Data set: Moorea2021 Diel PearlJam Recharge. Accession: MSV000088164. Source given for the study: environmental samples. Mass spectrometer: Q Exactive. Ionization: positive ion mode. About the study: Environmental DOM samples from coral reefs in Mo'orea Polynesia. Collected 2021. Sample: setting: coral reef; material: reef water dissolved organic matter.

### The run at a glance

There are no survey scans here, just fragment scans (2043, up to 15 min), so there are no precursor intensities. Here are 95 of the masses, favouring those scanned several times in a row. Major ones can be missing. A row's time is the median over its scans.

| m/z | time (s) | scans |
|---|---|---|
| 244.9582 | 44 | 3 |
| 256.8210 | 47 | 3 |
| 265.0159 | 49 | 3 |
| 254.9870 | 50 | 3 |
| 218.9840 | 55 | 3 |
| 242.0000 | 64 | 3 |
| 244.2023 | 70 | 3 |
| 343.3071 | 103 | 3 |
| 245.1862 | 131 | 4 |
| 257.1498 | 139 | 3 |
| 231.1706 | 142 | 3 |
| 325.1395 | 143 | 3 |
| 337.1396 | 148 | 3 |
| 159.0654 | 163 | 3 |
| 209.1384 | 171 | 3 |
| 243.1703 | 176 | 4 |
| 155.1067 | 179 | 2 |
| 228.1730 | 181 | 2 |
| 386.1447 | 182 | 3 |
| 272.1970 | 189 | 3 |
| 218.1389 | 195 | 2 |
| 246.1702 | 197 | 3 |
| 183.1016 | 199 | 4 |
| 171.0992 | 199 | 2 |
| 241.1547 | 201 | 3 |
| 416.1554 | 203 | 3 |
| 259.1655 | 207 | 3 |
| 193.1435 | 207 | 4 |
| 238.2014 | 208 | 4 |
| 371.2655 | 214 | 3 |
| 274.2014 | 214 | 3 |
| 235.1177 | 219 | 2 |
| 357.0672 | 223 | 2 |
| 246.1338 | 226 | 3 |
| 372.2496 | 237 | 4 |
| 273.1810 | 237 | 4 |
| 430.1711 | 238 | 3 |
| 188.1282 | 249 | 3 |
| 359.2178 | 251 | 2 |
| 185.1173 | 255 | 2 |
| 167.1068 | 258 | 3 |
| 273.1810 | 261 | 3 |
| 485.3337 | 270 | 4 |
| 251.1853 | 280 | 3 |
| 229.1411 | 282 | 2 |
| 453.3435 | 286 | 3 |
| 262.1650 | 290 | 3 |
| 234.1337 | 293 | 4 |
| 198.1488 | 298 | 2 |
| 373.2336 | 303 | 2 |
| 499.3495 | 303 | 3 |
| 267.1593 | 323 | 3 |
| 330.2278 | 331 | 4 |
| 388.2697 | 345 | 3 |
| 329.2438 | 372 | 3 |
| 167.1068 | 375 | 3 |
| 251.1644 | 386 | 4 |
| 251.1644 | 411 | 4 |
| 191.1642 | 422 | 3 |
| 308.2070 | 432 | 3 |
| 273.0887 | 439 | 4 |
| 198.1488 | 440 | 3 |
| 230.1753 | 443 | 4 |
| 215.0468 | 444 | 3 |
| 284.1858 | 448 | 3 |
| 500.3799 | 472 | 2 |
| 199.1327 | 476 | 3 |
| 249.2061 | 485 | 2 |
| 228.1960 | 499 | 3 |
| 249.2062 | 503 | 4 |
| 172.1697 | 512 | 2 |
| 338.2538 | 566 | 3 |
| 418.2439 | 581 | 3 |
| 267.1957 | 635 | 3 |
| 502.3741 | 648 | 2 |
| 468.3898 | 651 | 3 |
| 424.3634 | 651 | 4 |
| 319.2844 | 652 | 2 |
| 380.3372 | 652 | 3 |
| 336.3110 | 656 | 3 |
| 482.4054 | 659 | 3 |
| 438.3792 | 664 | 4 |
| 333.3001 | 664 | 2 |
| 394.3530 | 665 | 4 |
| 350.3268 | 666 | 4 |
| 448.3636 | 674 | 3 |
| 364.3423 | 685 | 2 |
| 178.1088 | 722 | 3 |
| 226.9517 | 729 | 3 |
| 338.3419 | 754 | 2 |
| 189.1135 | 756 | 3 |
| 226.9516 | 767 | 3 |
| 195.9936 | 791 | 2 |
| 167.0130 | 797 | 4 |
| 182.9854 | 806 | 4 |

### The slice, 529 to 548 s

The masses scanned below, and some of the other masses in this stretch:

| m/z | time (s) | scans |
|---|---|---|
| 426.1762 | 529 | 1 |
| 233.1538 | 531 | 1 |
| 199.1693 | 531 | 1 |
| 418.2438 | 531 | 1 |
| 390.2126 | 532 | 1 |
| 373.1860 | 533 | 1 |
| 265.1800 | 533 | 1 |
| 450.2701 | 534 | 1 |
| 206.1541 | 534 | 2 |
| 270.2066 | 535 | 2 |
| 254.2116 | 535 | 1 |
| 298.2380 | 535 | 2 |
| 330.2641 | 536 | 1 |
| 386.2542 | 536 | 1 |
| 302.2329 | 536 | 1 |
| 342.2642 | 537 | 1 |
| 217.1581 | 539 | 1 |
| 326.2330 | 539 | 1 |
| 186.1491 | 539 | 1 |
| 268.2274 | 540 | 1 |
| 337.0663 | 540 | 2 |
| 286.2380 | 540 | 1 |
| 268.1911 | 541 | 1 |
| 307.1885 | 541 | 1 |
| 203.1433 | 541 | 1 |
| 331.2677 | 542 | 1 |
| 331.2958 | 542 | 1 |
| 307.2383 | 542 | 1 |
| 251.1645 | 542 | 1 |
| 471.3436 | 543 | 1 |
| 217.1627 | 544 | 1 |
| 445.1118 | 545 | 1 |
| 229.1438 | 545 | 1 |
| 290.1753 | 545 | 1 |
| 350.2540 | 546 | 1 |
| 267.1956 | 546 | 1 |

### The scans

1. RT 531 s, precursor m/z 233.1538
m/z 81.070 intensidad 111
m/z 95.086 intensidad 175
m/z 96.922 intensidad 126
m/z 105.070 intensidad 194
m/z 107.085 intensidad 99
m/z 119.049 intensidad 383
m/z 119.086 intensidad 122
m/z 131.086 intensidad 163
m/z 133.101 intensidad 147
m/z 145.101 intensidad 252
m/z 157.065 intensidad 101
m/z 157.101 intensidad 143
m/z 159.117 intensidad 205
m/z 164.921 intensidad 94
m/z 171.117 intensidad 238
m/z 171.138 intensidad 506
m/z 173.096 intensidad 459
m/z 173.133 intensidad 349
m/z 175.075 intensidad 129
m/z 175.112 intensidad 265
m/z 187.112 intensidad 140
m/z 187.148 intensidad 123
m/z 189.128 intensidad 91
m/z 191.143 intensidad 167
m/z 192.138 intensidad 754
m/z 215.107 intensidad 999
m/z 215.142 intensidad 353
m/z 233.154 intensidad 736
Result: Composition C15H21O2+; not identified further. Confidence 1.00.
Peaks:
- 81.070 = C6H9+
- 95.086 = C7H11+
- 105.070 = C8H9+
- 107.085 = C8H11+
- 119.049 = C8H7O+
- 119.086 = C9H11+
- 131.086 = C10H11+
- 133.101 = C10H13+
- 145.101 = C11H13+ (loss of C4H8O2)
- 157.101 = C12H13+ (loss of C3H8O2)
- 159.117 = C12H15+ (loss of C3H6O2)
- 171.117 = C13H15+ (loss of C2H6O2)
- 173.096 = C12H13O+ (loss of C3H8O)
- 173.133 = C13H17+ (loss of C2H4O2)
- 175.075 = C11H11O2+ (loss of C4H10)
- 175.112 = C12H15O+ (loss of C3H6O)
- 187.112 = C13H15O+ (loss of C2H6O)
- 187.148 = C14H19+ (loss of CH2O2)
- 189.128 = C13H17O+ (loss of C2H4O)
- 191.143 = C13H19O+ (loss of C2H2O)
- 233.154 = precursor

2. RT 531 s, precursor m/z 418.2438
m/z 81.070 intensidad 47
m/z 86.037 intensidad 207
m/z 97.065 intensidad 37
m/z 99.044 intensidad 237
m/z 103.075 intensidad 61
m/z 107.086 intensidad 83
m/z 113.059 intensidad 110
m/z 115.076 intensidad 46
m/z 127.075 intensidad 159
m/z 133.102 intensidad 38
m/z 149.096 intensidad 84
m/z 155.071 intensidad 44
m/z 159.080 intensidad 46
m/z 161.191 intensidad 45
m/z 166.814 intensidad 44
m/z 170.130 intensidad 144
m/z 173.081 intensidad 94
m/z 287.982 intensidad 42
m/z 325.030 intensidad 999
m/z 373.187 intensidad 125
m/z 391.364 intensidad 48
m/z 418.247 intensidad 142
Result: Composition C20H36NO8+; not identified further. This scan alone may not settle the call.

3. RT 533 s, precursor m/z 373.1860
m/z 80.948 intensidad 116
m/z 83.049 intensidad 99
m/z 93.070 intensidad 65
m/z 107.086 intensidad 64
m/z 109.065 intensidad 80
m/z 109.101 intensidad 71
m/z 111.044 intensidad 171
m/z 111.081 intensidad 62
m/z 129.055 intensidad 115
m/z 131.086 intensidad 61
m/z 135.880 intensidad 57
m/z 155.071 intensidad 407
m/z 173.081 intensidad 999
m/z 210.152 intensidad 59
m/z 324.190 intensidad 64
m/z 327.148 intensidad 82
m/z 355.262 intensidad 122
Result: Ion C18H29O8+, likely [M+H]+ of C18H28O8; structure open. Confidence 0.82.
Peaks:
- 83.049 = C5H7O+
- 93.070 = C7H9+
- 107.086 = C8H11+
- 109.065 = C7H9O+
- 109.101 = C8H13+
- 111.044 = C6H7O2+
- 111.081 = C7H11O+
- 129.055 = C6H9O3+
- 131.086 = C10H11+
- 155.071 = C8H11O3+
- 173.081 = C8H13O4+
Candidates for C18H28O8 [M+H]+, with the chance of each:
- O=C1CCCCC(=O)OCCOC(=O)CCCCC(=O)OCCCCO1 (in silico): 12%
- O=C1CCCCC(=O)OCCCCOC(=O)CCC(=O)OCCCCO1 (in silico): 3%
- none of these: 85%

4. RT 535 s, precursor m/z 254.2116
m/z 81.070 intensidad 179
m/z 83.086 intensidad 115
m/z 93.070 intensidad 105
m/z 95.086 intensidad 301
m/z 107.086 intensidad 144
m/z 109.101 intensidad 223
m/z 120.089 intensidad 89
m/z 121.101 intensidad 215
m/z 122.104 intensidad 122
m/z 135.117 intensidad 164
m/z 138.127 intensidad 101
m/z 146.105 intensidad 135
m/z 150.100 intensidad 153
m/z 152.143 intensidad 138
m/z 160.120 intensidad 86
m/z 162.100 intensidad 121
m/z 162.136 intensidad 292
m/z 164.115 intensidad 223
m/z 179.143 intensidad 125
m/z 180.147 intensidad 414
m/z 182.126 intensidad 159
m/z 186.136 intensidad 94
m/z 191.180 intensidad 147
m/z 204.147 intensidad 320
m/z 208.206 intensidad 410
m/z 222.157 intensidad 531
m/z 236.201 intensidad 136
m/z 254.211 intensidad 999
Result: Tentative composition C15H28NO2+. Confidence 0.67.
Peaks:
- 81.070 = C6H9+
- 83.086 = C6H11+
- 93.070 = C7H9+
- 95.086 = C7H11+
- 107.086 = C8H11+
- 109.101 = C8H13+
- 121.101 = C9H13+
- 135.117 = C10H15+
- 138.127 = C9H16N+
- 152.143 = C10H18N+
- 179.143 = C12H19O+ (loss of C3H9NO)
- 191.180 = C14H23+ (loss of CH5NO2)
- 208.206 = C14H26N+ (loss of CH2O2)
- 236.201 = C15H26NO+ (loss of H2O)
- 254.211 = precursor

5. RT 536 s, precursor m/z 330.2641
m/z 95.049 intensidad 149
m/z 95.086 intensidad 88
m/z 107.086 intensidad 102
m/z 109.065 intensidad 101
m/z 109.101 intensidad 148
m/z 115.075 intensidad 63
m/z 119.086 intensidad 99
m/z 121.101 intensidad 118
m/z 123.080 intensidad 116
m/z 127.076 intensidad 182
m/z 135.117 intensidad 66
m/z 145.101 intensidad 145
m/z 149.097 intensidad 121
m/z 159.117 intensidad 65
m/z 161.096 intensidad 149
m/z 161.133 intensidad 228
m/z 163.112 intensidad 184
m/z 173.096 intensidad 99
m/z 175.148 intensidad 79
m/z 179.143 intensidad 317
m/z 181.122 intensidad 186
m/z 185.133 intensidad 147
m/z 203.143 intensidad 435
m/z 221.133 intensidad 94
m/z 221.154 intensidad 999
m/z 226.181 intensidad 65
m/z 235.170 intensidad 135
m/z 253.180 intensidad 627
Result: Tentative composition C18H36NO4+. Confidence 0.75.
Peaks:
- 95.049 = C6H7O+
- 95.086 = C7H11+
- 107.086 = C8H11+
- 109.065 = C7H9O+
- 109.101 = C8H13+
- 115.075 = C6H11O2+
- 119.086 = C9H11+
- 121.101 = C9H13+
- 123.080 = C8H11O+
- 127.076 = C7H11O2+
- 135.117 = C10H15+
- 145.101 = C11H13+
- 149.097 = C10H13O+
- 159.117 = C12H15+
- 161.096 = C11H13O+
- 161.133 = C12H17+
- 163.112 = C11H15O+
- 173.096 = C12H13O+
- 175.148 = C13H19+
- 179.143 = C12H19O+
- 181.122 = C11H17O2+
- 226.181 = C13H24NO2+
- 235.170 = C15H23O2+
- 253.180 = C15H25O3+

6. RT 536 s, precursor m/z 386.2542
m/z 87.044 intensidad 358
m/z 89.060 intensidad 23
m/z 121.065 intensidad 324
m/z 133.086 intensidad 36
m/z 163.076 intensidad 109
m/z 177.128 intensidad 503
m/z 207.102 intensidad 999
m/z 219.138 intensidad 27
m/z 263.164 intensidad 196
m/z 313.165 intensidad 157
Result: [M+NH4]+ of C20H32O6, probably Cc1cc(CCC(=O)OCCOCCOCCO)cc(C(C)(C)C)c1O. Confidence 0.80. Class: Benzene and substituted derivatives.
Peaks:
- 87.044 = C4H7O2+
- 121.065 = C8H9O+
- 163.076 = C10H11O2+
- 177.128 = C12H17O+ (*Cc1cc(C)c(O)c(C(C)(C)C)c1)
- 207.102 = C12H15O3+
- 313.165 = C16H25O6+ (*c1cc(CCC(=O)OCCOCCOCCO)cc(C)c1O)
Candidates for C20H32O6 [M+NH4]+, with the chance of each:
- Cc1cc(CCC(=O)OCCOCCOCCO)cc(C(C)(C)C)c1O: 80%
- none of these: 20%

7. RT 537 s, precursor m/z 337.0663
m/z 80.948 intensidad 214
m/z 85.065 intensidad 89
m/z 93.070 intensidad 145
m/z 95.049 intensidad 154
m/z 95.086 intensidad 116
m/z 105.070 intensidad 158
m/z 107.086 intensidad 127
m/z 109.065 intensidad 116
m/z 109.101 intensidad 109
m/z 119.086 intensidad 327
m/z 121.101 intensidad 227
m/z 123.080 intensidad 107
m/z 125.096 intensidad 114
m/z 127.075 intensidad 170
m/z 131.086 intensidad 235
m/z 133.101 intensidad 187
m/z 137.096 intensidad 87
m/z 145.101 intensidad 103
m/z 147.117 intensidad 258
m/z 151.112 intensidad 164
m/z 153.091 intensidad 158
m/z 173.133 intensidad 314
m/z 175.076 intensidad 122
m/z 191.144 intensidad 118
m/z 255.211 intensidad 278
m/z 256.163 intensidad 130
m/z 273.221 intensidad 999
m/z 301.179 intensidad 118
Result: By mass alone: 133.101 C10H13+, 131.086 C10H11+, 127.075 C7H11O2+, 125.096 C8H13O+, 123.080 C8H11O+, 121.101 C9H13+, 119.086 C9H11+, 109.101 C8H13+, 109.065 C7H9O+, 107.086 C8H11+, 105.070 C8H9+, 95.086 C7H11+, 95.049 C6H7O+, 93.070 C7H9+, 85.065 C5H9O+.

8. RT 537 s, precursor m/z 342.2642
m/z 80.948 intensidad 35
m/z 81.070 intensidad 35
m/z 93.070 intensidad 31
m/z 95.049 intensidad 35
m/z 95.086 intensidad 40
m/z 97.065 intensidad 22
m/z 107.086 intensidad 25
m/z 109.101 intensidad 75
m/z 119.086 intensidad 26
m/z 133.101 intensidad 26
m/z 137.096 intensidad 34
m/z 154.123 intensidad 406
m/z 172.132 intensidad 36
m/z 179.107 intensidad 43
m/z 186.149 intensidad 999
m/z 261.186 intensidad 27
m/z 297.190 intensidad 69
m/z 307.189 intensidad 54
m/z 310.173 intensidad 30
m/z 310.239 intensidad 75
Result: Tentative composition C19H36NO4+. Confidence 0.82.
Peaks:
- 109.101 = C8H13+
- 154.123 = C9H16NO+
- 179.107 = C11H15O2+
- 186.149 = C10H20NO2+
- 310.239 = C18H32NO3+ (loss of CH4O)

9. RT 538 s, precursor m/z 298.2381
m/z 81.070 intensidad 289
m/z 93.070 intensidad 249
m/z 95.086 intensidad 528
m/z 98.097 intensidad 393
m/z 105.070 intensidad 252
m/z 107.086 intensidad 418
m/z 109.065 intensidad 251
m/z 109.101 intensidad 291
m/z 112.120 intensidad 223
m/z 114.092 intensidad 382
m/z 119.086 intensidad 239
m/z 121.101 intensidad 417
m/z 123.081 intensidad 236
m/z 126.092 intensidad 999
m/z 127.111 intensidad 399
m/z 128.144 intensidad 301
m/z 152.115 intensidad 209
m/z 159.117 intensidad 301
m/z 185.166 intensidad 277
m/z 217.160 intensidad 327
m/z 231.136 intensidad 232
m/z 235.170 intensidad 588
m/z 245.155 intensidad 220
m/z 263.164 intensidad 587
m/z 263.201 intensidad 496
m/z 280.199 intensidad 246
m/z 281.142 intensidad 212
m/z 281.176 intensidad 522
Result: Tentative composition C17H32NO3+. Confidence 0.84.
Peaks:
- 81.070 = C6H9+
- 93.070 = C7H9+
- 95.086 = C7H11+
- 105.070 = C8H9+
- 107.086 = C8H11+
- 109.065 = C7H9O+
- 109.101 = C8H13+
- 119.086 = C9H11+
- 121.101 = C9H13+
- 123.081 = C8H11O+
- 127.111 = C8H15O+
- 159.117 = C12H15+
- 235.170 = C15H23O2+
- 263.201 = C17H27O2+ (loss of H2O + NH3)

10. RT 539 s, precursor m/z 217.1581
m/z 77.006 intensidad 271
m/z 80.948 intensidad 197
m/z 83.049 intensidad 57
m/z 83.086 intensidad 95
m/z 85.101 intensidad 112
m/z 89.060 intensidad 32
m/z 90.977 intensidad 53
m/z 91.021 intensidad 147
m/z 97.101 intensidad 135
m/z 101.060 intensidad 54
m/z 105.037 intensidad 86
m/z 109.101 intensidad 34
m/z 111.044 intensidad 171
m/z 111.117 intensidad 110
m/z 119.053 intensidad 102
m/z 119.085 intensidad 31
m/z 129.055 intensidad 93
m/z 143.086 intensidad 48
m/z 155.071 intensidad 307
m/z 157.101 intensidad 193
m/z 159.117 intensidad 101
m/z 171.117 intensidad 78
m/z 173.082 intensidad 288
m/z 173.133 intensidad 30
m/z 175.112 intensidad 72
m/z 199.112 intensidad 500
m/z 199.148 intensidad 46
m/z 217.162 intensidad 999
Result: Losses from the precursor: C2H6O to 171.117. By mass alone: 173.133 C13H17+, 171.117 C13H15+, 159.117 C12H15+, 157.101 C12H13+, 143.086 C11H11+, 119.085 C9H11+, 111.117 C8H15+, 109.101 C8H13+, 97.101 C7H13+, 85.101 C6H13+, 83.086 C6H11+, 83.049 C5H7O+.

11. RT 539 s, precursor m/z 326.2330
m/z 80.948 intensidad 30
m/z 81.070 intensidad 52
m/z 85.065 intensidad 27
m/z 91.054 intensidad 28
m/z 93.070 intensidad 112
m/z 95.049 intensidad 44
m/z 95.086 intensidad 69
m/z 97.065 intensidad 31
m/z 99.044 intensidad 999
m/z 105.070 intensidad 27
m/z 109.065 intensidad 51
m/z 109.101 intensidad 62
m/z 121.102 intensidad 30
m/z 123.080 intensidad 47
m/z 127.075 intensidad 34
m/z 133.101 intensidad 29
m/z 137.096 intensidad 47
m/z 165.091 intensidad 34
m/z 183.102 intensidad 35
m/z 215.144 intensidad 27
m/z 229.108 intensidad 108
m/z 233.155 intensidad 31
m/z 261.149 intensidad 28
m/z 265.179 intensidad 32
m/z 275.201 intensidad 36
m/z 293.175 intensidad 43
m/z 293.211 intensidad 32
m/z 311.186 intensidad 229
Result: Tentative composition C18H32NO4+. Confidence 0.90.
Peaks:
- 81.070 = C6H9+
- 93.070 = C7H9+
- 95.049 = C6H7O+
- 95.086 = C7H11+
- 99.044 = C5H7O2+
- 109.065 = C7H9O+
- 109.101 = C8H13+
- 123.080 = C8H11O+
- 137.096 = C9H13O+

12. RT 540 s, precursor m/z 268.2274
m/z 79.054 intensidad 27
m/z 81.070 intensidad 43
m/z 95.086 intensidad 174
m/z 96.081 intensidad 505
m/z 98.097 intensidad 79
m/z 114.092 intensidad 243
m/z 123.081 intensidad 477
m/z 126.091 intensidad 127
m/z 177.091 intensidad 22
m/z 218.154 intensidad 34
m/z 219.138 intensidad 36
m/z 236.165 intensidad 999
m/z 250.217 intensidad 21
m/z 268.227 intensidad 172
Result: Composition C16H30NO2+; not identified further. Confidence 0.99.
Peaks:
- 81.070 = C6H9+
- 95.086 = C7H11+
- 96.081 = C6H10N+
- 98.097 = C6H12N+
- 114.092 = C6H12NO+
- 123.081 = C8H11O+
- 126.091 = C7H12NO+
- 268.227 = precursor

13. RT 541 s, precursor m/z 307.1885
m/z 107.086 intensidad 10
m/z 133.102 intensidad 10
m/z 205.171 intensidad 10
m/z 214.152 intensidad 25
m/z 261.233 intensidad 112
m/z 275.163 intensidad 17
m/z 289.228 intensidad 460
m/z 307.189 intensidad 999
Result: Composition C16H28NaO4+; not identified further. This ion alone may not settle the call.

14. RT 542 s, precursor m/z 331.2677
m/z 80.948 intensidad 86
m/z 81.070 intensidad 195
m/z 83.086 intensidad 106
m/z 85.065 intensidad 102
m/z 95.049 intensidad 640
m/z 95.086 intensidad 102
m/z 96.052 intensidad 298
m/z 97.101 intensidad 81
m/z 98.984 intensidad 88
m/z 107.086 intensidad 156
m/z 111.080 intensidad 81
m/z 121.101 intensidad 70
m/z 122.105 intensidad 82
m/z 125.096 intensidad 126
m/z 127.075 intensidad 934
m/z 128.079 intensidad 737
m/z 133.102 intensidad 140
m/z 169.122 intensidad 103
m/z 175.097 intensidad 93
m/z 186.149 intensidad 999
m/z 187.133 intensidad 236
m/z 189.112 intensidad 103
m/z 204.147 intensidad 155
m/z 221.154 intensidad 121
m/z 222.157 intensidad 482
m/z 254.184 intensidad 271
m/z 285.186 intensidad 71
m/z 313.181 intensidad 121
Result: By mass alone: 127.075 C7H11O2+, 125.096 C8H13O+, 121.101 C9H13+, 111.080 C7H11O+, 107.086 C8H11+, 97.101 C7H13+, 95.086 C7H11+, 95.049 C6H7O+, 85.065 C5H9O+, 83.086 C6H11+, 81.070 C6H9+.

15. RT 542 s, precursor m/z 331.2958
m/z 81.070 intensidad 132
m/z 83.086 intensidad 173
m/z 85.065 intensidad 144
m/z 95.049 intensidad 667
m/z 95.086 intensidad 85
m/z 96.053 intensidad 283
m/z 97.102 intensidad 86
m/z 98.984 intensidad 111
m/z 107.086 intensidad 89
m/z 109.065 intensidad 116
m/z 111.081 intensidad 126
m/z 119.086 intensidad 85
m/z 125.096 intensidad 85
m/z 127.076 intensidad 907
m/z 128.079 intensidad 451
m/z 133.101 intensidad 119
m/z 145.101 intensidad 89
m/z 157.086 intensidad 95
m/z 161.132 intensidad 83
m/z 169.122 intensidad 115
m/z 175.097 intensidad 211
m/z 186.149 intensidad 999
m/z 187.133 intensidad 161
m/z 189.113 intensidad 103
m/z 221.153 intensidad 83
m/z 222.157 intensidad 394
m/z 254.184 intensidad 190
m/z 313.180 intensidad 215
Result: By mass alone: 127.076 C7H11O2+, 125.096 C8H13O+, 119.086 C9H11+, 111.081 C7H11O+, 109.065 C7H9O+, 107.086 C8H11+, 97.102 C7H13+, 95.086 C7H11+, 95.049 C6H7O+, 85.065 C5H9O+, 83.086 C6H11+, 81.070 C6H9+. Candidate ion formulas, none certain: C18H39N2O3+ 0.17.

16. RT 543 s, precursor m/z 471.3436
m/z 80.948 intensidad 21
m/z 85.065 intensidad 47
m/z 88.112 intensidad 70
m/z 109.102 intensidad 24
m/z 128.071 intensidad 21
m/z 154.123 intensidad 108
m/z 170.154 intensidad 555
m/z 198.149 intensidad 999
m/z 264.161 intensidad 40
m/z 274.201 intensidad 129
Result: Candidate ion formulas, none certain: C25H47N2O6+ 0.82. Under C25H47N2O6+: assigned ions: 274.201 C14H28NO4+, 198.149 C11H20NO2+, 170.154 C10H20NO+, 154.123 C9H16NO+, 88.112 C5H14N+, 85.065 C5H9O+.

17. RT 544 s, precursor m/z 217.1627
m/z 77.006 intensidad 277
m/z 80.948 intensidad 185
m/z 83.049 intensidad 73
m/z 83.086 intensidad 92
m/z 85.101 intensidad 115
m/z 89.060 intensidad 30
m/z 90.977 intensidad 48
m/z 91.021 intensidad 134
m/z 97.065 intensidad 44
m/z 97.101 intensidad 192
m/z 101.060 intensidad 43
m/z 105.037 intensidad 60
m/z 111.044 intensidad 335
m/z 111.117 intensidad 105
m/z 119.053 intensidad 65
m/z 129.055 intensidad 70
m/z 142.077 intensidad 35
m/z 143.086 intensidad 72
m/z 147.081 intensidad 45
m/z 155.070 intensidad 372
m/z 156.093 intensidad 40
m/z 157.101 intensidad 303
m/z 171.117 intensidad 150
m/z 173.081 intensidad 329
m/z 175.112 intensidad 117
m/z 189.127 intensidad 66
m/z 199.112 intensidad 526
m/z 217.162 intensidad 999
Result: Tentative composition C12H25OS+. The call may need more than this one scan.

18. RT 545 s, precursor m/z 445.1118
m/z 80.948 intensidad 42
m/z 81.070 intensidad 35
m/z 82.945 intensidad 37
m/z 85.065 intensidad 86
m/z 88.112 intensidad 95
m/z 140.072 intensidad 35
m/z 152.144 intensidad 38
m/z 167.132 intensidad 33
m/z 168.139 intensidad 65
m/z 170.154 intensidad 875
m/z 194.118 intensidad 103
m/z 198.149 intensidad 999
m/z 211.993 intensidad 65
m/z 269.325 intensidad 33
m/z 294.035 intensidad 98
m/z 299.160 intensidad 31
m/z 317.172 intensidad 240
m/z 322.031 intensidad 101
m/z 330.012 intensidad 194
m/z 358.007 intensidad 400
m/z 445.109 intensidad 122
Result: By mass alone: 170.154 C10H20NO+, 88.112 C5H14N+, 85.065 C5H9O+.

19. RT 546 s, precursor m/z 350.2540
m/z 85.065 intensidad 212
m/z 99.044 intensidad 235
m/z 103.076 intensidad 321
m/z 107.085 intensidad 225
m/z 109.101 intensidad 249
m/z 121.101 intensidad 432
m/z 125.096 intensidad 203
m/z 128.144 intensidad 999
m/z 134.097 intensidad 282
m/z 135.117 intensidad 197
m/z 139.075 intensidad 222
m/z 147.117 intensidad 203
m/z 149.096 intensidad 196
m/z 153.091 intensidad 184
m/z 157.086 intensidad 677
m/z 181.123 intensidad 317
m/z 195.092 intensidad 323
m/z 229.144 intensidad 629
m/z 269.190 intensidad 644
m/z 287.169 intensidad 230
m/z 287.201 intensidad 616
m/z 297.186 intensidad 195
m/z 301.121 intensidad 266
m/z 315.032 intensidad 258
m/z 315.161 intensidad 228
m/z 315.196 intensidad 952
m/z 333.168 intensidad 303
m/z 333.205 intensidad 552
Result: Tentative composition C17H36NO6+. This scan alone may not settle the call. Confidence 0.77.
Peaks:
- 85.065 = C5H9O+
- 99.044 = C5H7O2+
- 103.076 = C5H11O2+
- 107.085 = C8H11+
- 109.101 = C8H13+
- 121.101 = C9H13+
- 125.096 = C8H13O+
- 128.144 = C8H18N+
- 134.097 = C9H12N+
- 135.117 = C10H15+
- 139.075 = C8H11O2+
- 147.117 = C11H15+
- 149.096 = C10H13O+
- 153.091 = C9H13O2+
- 157.086 = C8H13O3+
- 181.123 = C11H17O2+

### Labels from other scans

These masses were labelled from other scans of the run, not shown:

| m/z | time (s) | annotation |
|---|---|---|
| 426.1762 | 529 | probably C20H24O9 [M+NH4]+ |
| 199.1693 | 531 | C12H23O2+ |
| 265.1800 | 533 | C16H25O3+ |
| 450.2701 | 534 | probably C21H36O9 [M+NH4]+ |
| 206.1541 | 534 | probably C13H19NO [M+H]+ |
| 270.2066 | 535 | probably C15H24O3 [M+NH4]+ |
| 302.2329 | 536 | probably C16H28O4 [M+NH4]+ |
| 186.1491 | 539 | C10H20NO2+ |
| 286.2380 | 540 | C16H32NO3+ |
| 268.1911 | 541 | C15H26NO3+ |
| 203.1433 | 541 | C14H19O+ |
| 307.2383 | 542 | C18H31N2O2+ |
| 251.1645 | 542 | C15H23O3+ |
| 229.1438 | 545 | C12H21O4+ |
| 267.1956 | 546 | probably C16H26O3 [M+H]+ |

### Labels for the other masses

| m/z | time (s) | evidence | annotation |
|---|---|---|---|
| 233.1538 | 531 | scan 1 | C15H21O2+ |
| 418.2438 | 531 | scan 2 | probably C20H36NO8+ |
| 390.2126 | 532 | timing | probably [M+NH4]+ of the molecule that gives 373.1860 (C18H28O8) |
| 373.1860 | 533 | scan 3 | probably C18H28O8 [M+H]+ |
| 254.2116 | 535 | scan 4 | tentatively C15H28NO2+ |
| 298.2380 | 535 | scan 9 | tentatively C17H32NO3+ |
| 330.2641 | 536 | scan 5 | tentatively C18H36NO4+ |
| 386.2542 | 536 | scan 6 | likely Cc1cc(CCC(=O)OCCOCCOCCO)cc(C(C)(C)C)c1O, C20H32O6 [M+NH4]+, usually a lab contaminant |
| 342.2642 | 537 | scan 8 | tentatively C19H36NO4+ |
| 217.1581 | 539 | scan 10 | unlabelled |
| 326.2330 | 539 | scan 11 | tentatively C18H32NO4+ |
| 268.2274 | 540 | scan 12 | C16H30NO2+ |
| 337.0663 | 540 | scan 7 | unlabelled |
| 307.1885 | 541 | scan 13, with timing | probably [M+Na]+ of the molecule that gives 302.2329 (C16H28O4) |
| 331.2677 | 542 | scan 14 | unlabelled |
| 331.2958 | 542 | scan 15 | unlabelled |
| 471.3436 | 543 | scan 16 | unlabelled |
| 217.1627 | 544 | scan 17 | tentatively C12H25OS+ |
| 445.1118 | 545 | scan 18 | unlabelled |
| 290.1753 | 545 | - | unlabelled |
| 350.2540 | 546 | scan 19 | tentatively C17H36NO6+ |

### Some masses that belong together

- At 533 s, 2 masses probably come from one molecule, C18H28O8: 373.1860 [M+H]+ and 390.2126 [M+NH4]+.
- At 536 s, 2 masses probably come from one molecule, C16H28O4: 302.2329 [M+NH4]+ and 307.1885 [M+Na]+.